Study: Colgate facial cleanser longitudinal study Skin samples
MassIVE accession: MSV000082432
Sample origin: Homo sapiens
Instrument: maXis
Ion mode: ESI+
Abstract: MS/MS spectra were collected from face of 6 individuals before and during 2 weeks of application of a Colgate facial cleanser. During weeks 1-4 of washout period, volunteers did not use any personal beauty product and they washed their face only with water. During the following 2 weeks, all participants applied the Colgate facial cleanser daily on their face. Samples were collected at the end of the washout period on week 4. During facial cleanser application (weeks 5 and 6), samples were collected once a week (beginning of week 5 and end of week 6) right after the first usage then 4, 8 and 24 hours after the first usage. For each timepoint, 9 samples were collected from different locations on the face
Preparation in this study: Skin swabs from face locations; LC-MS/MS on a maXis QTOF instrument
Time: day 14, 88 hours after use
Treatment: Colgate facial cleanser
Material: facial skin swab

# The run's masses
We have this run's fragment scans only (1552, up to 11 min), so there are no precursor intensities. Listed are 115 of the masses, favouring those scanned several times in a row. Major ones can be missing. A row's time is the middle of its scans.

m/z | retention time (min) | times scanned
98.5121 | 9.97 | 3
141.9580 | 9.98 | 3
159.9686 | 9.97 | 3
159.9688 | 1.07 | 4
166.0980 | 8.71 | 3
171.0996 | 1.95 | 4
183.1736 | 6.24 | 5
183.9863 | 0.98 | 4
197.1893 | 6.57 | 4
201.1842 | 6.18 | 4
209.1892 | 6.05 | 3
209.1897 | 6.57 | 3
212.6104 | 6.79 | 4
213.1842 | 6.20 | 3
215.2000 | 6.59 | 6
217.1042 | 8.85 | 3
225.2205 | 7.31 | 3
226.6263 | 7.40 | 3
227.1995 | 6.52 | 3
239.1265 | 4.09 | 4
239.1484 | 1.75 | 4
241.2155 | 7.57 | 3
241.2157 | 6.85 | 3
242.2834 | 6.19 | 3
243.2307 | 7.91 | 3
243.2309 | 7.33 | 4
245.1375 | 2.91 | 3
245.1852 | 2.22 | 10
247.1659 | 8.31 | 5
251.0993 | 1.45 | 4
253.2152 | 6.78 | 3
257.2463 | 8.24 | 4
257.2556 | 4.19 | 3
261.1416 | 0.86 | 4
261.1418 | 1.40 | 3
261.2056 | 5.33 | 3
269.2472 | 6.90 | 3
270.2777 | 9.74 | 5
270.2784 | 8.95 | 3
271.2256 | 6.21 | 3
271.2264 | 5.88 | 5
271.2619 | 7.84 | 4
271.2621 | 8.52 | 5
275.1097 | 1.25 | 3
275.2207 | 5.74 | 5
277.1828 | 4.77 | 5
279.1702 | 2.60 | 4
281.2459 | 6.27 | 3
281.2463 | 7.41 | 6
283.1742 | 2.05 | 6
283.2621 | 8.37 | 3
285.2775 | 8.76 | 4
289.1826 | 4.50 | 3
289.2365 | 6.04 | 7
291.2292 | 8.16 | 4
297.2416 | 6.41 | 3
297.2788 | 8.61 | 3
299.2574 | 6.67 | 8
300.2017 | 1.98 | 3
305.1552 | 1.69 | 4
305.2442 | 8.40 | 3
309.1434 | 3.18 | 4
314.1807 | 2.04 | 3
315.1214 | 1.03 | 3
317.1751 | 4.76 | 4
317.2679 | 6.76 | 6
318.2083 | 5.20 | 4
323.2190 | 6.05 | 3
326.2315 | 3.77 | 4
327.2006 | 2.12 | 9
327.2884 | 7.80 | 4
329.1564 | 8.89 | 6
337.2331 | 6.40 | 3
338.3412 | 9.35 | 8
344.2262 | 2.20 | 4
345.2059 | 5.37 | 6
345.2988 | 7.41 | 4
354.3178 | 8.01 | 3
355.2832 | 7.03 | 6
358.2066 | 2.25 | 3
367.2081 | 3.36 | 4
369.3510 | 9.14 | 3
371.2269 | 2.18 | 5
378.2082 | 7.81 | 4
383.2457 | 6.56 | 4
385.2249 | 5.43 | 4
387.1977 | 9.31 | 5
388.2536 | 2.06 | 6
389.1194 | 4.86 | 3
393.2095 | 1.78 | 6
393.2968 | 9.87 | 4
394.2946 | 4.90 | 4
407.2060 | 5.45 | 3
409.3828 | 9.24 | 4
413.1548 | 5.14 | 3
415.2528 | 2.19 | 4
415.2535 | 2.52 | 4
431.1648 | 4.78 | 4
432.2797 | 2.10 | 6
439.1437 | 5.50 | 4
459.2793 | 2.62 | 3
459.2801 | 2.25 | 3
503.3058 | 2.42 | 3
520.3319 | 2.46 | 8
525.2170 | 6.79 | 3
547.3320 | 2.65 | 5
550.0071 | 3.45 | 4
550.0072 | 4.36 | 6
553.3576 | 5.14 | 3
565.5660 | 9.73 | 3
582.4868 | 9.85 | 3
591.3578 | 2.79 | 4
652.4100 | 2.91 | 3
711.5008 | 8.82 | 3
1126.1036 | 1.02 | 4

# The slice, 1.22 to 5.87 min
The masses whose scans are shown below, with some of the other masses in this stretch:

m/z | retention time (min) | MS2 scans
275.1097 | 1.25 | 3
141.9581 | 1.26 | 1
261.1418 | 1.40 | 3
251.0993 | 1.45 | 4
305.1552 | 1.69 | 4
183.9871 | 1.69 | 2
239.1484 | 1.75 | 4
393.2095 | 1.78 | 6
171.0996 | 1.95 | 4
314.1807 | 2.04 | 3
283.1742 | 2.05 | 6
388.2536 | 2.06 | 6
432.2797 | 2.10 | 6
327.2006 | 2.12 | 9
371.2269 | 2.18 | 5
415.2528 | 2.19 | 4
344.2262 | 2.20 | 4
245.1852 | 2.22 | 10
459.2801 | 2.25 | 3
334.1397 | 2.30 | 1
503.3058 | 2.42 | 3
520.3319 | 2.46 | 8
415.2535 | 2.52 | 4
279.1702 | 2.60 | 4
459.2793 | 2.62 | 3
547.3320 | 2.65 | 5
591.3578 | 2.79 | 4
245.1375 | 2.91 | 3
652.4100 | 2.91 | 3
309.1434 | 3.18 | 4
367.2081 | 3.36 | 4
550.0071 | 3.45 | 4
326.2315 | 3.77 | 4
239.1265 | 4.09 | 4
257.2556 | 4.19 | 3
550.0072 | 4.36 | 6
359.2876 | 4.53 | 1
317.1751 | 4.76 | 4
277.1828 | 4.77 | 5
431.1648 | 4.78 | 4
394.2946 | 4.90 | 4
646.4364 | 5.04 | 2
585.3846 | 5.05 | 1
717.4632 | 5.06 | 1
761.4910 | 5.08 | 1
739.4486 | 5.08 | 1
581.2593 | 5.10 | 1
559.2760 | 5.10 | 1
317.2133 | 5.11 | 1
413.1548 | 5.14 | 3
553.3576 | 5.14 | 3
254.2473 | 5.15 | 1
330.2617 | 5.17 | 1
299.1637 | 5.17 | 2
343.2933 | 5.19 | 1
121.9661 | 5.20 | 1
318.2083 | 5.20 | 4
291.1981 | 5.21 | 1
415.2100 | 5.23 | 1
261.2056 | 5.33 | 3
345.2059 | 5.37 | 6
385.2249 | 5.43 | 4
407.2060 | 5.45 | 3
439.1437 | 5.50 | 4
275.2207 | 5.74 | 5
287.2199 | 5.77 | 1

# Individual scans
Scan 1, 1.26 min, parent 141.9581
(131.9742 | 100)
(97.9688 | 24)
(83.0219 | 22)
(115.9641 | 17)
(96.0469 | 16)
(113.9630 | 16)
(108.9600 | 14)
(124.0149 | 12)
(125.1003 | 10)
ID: Reads as inorganic or metal-containing ion. A better scan would help confirm this. Estimated probability 0.59.

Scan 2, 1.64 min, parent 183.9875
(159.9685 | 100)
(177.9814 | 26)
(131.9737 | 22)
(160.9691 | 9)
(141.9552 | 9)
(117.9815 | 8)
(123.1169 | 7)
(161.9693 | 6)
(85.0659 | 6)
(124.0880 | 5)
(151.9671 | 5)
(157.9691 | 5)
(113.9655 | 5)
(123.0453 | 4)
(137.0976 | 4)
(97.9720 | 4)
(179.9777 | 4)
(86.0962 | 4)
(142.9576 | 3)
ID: Reads as inorganic or metal-containing ion. Estimated probability 0.80.

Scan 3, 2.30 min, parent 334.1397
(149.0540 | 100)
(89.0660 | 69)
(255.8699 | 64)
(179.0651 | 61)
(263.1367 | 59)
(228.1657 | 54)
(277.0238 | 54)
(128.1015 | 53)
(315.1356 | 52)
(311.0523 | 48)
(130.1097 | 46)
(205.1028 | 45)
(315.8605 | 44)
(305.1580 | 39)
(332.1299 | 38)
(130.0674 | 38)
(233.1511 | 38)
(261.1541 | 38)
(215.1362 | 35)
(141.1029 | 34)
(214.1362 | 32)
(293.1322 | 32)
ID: Best ion formula, uncertain: C16H20N3O5+. Some main peaks are unassigned, so the spectrum may be mixed.

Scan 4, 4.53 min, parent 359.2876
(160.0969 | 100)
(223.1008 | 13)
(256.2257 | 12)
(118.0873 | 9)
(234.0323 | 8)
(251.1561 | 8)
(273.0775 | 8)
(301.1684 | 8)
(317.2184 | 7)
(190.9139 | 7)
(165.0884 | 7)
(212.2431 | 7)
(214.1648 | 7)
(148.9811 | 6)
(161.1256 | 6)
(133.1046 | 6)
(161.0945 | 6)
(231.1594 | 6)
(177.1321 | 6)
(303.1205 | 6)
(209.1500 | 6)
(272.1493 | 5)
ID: Candidate ion formulas, none certain: C19H39N2O4+, score 0.09. Fragments with one fitting formula: 118.0873 C5H12NO2+.

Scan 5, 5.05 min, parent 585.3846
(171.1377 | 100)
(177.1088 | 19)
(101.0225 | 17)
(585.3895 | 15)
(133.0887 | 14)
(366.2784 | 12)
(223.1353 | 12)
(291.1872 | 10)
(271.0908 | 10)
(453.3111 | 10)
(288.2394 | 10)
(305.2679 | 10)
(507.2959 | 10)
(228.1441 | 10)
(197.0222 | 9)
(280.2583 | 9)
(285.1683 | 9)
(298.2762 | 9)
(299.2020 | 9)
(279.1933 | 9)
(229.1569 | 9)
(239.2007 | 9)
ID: Best ion formula, uncertain: C28H57O12+. A better scan would help confirm this. Estimated probability 0.82.
Chance of each structure for C28H56O12 [M+H]+: CCCCCCCC(=O)OCCOCCOCCOCCOCCOCCOCCOCCOCCOCCO, p=0.07; CCCCC(CC)C(=O)OCCOCCOCCOCCOCCOCCOCCOCCOCCOCCO, p=0.04; none of these, p=0.89
Fragment ions: m/z 101.0225 C4H5O3+; m/z 171.1377 C10H19O2+; m/z 229.1569 C16H21O+; m/z 239.2007 C15H27O2+; m/z 279.1933 C17H27O3+; m/z 285.1683 C15H25O5+; m/z 299.2020 C20H27O2+; m/z 305.2679 C17H37O4+; m/z 585.3895 C28H57O12+ (precursor)

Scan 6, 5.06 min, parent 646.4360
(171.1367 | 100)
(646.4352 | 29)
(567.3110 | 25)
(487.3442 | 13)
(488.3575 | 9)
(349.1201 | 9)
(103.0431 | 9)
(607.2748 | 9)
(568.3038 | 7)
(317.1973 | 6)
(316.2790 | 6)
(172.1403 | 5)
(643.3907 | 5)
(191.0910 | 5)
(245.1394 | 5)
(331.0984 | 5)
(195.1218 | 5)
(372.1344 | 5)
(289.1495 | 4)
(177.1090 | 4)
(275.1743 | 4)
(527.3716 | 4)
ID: [M+NH4]+ of C30H60O13; best candidate, uncertain: CCCCCCCC(=O)OCCOCCOCCOCCOCCOCCOCCOCCOCCOCCOCCO. Estimated probability 0.68. Class: Fatty Acyls. A better scan would help confirm this.
Chance of each structure for C30H60O13 [M+NH4]+: CCCCCCCC(=O)OCCOCCOCCOCCOCCOCCOCCOCCOCCOCCOCCO, p=0.68; CCCCC(CC)C(=O)OCCOCCOCCOCCOCCOCCOCCOCCOCCOCCOCCO, p=0.07; none of these, p=0.25
Fragment ions: m/z 171.1367 C10H19O2+; m/z 191.0910 C8H15O5+; m/z 195.1218 C8H19O5+; m/z 245.1394 C12H21O5+; m/z 317.1973 C16H29O6+; m/z 646.4352 C30H64NO13+ (precursor)

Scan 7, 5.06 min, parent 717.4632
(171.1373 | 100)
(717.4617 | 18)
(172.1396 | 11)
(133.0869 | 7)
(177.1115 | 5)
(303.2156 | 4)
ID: [M+H]+ of C34H68O15, probably CCCCCCCC(=O)OCCOCCOCCOCCOCCOCCOCCOCCOCCOCCOCCOCCOCCO. Estimated probability 0.75. Class: Fatty Acyls.
Chance of each structure for C34H68O15 [M+H]+: CCCCCCCC(=O)OCCOCCOCCOCCOCCOCCOCCOCCOCCOCCOCCOCCOCCO, p=0.75; none of these, p=0.25
Fragment ions: m/z 133.0869 C6H13O3+; m/z 171.1373 C10H19O2+; m/z 177.1115 C8H17O4+; m/z 717.4617 C34H69O15+ (precursor)

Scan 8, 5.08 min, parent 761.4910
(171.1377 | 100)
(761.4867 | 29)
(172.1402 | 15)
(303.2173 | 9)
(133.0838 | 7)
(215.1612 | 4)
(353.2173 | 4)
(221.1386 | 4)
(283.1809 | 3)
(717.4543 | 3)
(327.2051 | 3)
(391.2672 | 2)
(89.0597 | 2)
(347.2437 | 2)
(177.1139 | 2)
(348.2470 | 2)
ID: [M+H]+ of C36H72O16; best candidate, uncertain: CCCCCCCC(=O)OCCOCCOCCOCCOCCOCCOCCOCCOCCOCCOCCOCCOCCOCCO. Estimated probability 0.66. Class: Fatty Acyls.
Chance of each structure for C36H72O16 [M+H]+: CCCCCCCC(=O)OCCOCCOCCOCCOCCOCCOCCOCCOCCOCCOCCOCCOCCOCCO, p=0.66; CCCCC(CC)C(=O)OCCOCCOCCOCCOCCOCCOCCOCCOCCOCCOCCOCCOCCOCCO, p=0.06; none of these, p=0.28
Fragment ions: m/z 171.1377 C10H19O2+; m/z 303.2173 C16H31O5+; m/z 761.4867 C36H73O16+ (precursor)

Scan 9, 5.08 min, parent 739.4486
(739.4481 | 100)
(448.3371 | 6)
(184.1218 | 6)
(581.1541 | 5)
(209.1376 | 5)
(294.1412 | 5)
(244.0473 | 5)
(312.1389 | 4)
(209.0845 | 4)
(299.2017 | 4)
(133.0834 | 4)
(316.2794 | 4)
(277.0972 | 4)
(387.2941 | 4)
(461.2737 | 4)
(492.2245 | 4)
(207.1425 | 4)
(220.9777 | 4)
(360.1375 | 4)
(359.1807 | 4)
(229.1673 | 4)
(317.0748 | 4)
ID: Comes out with scan 7, and together they fit one molecule, C34H68O15, as [M+H]+ there and [M+Na]+ here. [M+Na]+ of C34H68O15; best candidate, uncertain: CCCCCCCC(=O)OCCOCCOCCOCCOCCOCCOCCOCCOCCOCCOCCOCCOCCO. Another ion of the same compound would help confirm this. Estimated probability 0.58.
Fragment ions: m/z 209.1376 C9H21O5+; m/z 299.2017 C20H27O2+; m/z 461.2737 C21H42NaO9+; m/z 739.4481 C34H68NaO15+ (precursor)

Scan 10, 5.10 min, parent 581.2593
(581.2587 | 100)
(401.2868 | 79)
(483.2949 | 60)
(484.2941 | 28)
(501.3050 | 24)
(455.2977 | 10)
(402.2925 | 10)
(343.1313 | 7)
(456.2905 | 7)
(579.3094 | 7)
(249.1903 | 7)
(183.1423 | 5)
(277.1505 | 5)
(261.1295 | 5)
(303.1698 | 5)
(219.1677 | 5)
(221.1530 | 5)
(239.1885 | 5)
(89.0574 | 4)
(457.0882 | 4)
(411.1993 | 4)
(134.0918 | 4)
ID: Best ion formula, uncertain: C24H46NaO12S+. Estimated probability 0.74.
Fragment ions: m/z 221.1530 C14H21O2+; m/z 455.2977 C23H44NaO7+; m/z 483.2949 C24H44NaO8+ (loss of H2O4S); m/z 501.3050 C24H46NaO9+ (loss of SO3); m/z 581.2587 C24H46NaO12S+ (precursor)

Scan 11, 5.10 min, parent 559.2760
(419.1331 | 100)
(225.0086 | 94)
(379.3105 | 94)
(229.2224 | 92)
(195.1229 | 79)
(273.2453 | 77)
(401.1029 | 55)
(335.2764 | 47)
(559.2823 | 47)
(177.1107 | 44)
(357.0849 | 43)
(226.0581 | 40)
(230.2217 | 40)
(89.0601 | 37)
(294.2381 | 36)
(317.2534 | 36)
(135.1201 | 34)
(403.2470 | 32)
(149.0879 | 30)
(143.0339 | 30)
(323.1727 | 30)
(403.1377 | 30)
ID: Composition C24H47O12S+; not identified further. A better scan would help confirm this. Some main peaks are unassigned, so the spectrum may be mixed.

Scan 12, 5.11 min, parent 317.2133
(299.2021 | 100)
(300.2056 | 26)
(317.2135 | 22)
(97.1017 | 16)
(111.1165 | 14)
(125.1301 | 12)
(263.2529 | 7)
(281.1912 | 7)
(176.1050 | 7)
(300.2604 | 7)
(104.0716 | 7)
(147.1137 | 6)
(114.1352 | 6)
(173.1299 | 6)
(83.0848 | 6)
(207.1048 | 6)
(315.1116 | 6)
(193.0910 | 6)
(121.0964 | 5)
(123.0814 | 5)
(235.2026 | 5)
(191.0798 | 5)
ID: C20H29O3+; most likely C20H28O3 as [M+H]+. No structure assigned. A better scan would help confirm this. Estimated probability 0.79.
Chance of each structure for C20H28O3 [M+H]+: Gestronol, CC(=O)C1(O)CCC2C3CCC4=CC(=O)CCC4C3CCC21C, p=0.26; none of these, p=0.74
Fragment ions: m/z 83.0848 C6H11+; m/z 97.1017 C7H13+; m/z 111.1165 C8H15+; m/z 123.0814 C8H11O+; m/z 281.1912 C20H25O+ (loss of 2 H2O); m/z 299.2021 C20H27O2+ (loss of H2O); m/z 317.2135 C20H29O3+ (precursor)

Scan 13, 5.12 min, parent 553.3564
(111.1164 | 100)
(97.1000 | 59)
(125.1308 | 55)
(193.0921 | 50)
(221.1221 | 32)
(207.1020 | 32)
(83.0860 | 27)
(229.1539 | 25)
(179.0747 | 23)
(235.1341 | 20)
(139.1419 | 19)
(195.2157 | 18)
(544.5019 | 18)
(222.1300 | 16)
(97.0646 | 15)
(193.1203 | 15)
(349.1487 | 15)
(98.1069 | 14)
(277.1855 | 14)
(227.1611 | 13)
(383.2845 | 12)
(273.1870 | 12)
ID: Fragments with one fitting formula: 111.1164 C8H15+, 97.1000 C7H13+, 83.0860 C6H11+.

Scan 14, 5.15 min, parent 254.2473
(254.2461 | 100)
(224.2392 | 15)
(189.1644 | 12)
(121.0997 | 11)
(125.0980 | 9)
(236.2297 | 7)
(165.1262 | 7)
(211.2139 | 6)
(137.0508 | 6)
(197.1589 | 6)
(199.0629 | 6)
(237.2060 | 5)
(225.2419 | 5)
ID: Best ion formula, uncertain: C16H32NO+.

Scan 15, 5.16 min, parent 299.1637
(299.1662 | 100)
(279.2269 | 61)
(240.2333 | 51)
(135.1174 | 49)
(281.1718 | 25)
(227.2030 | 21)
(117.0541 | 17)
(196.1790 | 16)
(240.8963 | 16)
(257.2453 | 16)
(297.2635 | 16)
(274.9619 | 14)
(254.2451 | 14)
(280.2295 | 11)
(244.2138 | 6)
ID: Best ion formula, uncertain: C19H23O3+. A better scan would help confirm this.

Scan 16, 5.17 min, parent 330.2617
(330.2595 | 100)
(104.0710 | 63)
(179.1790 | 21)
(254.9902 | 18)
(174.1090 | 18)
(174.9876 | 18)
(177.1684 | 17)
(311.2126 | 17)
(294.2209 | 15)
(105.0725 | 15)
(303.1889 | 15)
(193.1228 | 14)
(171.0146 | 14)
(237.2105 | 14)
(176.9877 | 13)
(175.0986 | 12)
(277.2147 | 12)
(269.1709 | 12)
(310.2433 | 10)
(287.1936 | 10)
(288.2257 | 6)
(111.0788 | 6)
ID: Candidate ion formulas, none certain: C18H36NO4+, score 0.09. Fragments with one fitting formula: 104.0710 C4H10NO2+.

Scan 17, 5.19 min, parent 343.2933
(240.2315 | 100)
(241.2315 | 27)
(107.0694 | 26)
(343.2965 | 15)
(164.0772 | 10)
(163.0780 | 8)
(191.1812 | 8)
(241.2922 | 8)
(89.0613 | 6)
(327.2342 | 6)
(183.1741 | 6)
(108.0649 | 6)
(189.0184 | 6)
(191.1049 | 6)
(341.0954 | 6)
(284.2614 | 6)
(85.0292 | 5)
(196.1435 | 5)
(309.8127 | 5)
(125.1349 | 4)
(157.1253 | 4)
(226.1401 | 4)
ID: Best ion formula, uncertain: C19H39N2O3+. Estimated probability 0.81.
Fragment ions: m/z 85.0292 C4H5O2+; m/z 107.0694 C4H11O3+; m/z 108.0649 C3H10NO3+; m/z 183.1741 C12H23O+; m/z 240.2315 C15H30NO+; m/z 343.2965 C19H39N2O3+ (precursor)

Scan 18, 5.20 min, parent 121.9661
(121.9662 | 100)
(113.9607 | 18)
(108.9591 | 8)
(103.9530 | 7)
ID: Reads as inorganic or metal-containing ion. Estimated probability 0.80.

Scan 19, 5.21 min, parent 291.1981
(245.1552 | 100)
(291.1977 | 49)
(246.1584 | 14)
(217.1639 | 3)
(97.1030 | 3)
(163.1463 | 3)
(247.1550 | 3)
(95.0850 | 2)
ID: Candidate ion formulas, none certain: C15H31O3S+, score 0.24. Mass differences fit C2H6O to 245.1552.

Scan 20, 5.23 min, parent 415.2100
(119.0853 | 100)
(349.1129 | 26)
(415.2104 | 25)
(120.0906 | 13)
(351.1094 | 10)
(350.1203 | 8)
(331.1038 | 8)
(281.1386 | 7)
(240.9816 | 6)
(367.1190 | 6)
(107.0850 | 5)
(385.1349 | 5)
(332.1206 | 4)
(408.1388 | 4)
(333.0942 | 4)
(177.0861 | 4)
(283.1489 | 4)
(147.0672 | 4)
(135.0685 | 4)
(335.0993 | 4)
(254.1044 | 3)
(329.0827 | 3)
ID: Best ion formula, uncertain: C24H31O6+. Estimated probability 0.60.
Fragment ions: m/z 107.0850 C8H11+; m/z 119.0853 C9H11+; m/z 281.1386 C15H21O5+; m/z 283.1489 C22H19+; m/z 415.2104 C24H31O6+ (precursor)

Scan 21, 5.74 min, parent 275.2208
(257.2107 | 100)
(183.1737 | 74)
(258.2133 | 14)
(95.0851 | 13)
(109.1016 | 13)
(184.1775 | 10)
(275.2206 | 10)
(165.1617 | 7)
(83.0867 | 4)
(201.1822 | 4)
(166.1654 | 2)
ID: [M+H]+ of MG 12:0, C15H30O4. Estimated probability 0.92.
Fragment ions: m/z 83.0867 C6H11+; m/z 95.0851 C7H11+; m/z 109.1016 C8H13+; m/z 183.1737 C12H23O+ (loss of C3H8O3); m/z 257.2107 C15H29O3+ (loss of H2O); m/z 275.2206 C15H31O4+ (precursor)

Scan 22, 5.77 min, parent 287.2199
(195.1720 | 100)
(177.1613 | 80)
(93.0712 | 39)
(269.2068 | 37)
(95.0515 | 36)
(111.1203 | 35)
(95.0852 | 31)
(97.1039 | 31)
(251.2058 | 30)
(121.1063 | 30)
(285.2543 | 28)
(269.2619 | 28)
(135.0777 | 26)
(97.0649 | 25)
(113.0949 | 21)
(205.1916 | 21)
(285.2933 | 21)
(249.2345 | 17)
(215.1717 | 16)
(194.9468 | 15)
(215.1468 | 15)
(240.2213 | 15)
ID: Fragments with one fitting formula: 95.0852 C7H11+.

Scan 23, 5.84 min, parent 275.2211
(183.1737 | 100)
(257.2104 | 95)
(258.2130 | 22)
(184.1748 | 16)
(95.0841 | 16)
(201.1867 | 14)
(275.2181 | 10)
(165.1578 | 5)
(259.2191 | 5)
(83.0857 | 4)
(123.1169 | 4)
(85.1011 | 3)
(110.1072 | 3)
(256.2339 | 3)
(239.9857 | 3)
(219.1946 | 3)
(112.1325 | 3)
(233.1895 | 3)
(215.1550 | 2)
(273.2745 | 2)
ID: [M+H]+ of MG 12:0, C15H30O4. Estimated probability 0.92.
Fragment ions: m/z 83.0857 C6H11+; m/z 95.0841 C7H11+; m/z 183.1737 C12H23O+ (loss of C3H8O3); m/z 257.2104 C15H29O3+ (loss of H2O); m/z 275.2181 C15H31O4+ (precursor)

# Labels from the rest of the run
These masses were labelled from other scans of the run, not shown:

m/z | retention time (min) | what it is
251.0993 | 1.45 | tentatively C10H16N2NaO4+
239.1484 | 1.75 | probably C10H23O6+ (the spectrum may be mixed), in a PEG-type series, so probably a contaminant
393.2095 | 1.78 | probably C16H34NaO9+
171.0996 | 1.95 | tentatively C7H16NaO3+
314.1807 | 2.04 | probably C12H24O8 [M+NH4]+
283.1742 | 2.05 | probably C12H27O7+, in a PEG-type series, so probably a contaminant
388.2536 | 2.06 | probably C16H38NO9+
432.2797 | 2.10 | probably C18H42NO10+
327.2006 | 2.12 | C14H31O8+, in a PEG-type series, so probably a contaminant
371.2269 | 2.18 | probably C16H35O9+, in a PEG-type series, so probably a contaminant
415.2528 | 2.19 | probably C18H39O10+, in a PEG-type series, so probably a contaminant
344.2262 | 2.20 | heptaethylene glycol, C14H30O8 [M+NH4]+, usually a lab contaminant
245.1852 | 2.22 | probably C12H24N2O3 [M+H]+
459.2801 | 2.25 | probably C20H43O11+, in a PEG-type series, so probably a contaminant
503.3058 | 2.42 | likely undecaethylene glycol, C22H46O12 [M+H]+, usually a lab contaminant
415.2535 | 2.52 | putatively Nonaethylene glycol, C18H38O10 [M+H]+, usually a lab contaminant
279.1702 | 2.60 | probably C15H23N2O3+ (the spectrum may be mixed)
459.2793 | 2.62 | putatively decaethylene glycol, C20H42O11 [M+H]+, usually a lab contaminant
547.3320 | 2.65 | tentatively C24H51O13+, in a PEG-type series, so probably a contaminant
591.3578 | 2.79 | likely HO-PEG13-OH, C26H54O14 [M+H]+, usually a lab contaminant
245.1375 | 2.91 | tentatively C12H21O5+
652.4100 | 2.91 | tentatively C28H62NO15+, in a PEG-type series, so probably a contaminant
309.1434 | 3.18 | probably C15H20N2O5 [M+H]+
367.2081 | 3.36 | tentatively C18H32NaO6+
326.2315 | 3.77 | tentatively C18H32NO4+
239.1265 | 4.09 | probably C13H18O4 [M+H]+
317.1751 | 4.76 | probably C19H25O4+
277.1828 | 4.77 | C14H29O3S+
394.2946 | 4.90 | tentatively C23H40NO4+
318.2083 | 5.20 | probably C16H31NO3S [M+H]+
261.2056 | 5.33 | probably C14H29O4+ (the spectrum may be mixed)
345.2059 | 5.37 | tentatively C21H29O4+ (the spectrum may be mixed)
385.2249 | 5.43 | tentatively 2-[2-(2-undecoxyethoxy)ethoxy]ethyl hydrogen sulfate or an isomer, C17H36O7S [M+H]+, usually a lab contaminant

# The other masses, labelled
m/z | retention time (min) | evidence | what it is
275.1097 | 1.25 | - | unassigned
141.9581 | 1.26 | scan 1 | probably an inorganic or metal-containing ion
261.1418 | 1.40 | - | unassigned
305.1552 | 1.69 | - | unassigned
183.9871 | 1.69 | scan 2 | probably an inorganic or metal-containing ion
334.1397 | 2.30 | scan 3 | tentatively C16H20N3O5+ (the spectrum may be mixed)
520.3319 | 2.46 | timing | probably [M+NH4]+ of the molecule that gives 503.3058 (likely undecaethylene glycol), usually a lab contaminant
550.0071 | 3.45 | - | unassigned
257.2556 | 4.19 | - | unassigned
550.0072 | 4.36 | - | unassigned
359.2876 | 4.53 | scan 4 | unassigned
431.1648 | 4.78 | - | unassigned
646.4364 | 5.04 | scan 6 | tentatively CCCCCCCC(=O)OCCOCCOCCOCCOCCOCCOCCOCCOCCOCCOCCO, C30H60O13 [M+NH4]+, usually a lab contaminant
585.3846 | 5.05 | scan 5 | tentatively C28H57O12+
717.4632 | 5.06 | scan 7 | likely CCCCCCCC(=O)OCCOCCOCCOCCOCCOCCOCCOCCOCCOCCOCCOCCOCCO, C34H68O15 [M+H]+, usually a lab contaminant
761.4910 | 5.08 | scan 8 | tentatively CCCCCCCC(=O)OCCOCCOCCOCCOCCOCCOCCOCCOCCOCCOCCOCCOCCOCCO, C36H72O16 [M+H]+, usually a lab contaminant
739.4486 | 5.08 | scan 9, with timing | probably [M+Na]+ of the molecule that gives 717.4632 (C34H68O15), usually a lab contaminant
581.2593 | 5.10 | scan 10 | tentatively C24H46NaO12S+
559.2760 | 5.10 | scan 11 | probably C24H47O12S+ (the spectrum may be mixed)
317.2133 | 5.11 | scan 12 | probably C20H28O3 [M+H]+
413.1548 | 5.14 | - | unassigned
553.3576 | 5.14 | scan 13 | unassigned
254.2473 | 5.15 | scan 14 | tentatively C16H32NO+
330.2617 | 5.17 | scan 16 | unassigned
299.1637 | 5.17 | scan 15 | tentatively C19H23O3+
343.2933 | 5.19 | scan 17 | tentatively C19H39N2O3+
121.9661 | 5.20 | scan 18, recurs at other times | probably an inorganic or metal-containing ion (perhaps background, or a peak's tail)
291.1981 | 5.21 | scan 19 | unassigned
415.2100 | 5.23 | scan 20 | tentatively C24H31O6+
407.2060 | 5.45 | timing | probably [M+Na]+ of the molecule that gives 385.2249 (C17H36O7S), usually a lab contaminant
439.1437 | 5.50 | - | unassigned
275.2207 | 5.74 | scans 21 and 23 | MG 12:0, C15H30O4 [M+H]+
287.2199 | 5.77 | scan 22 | unassigned

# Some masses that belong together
- At 2.42 min, 2 masses probably come from one molecule, likely undecaethylene glycol (C22H46O12), usually a lab contaminant: 503.3058 [M+H]+ and 520.3319 [M+NH4]+.
- At 5.06 min, 2 masses probably come from one molecule, likely CCCCCCCC(=O)OCCOCCOCCOCCOCCOCCOCCOCCOCCOCCOCCOCCOCCO (C34H68O15), usually a lab contaminant: 717.4632 [M+H]+ and 739.4486 [M+Na]+.
- At 5.43 min, 2 masses probably come from one molecule, tentatively 2-[2-(2-undecoxyethoxy)ethoxy]ethyl hydrogen sulfate or an isomer (C17H36O7S), usually a lab contaminant: 385.2249 [M+H]+ and 407.2060 [M+Na]+.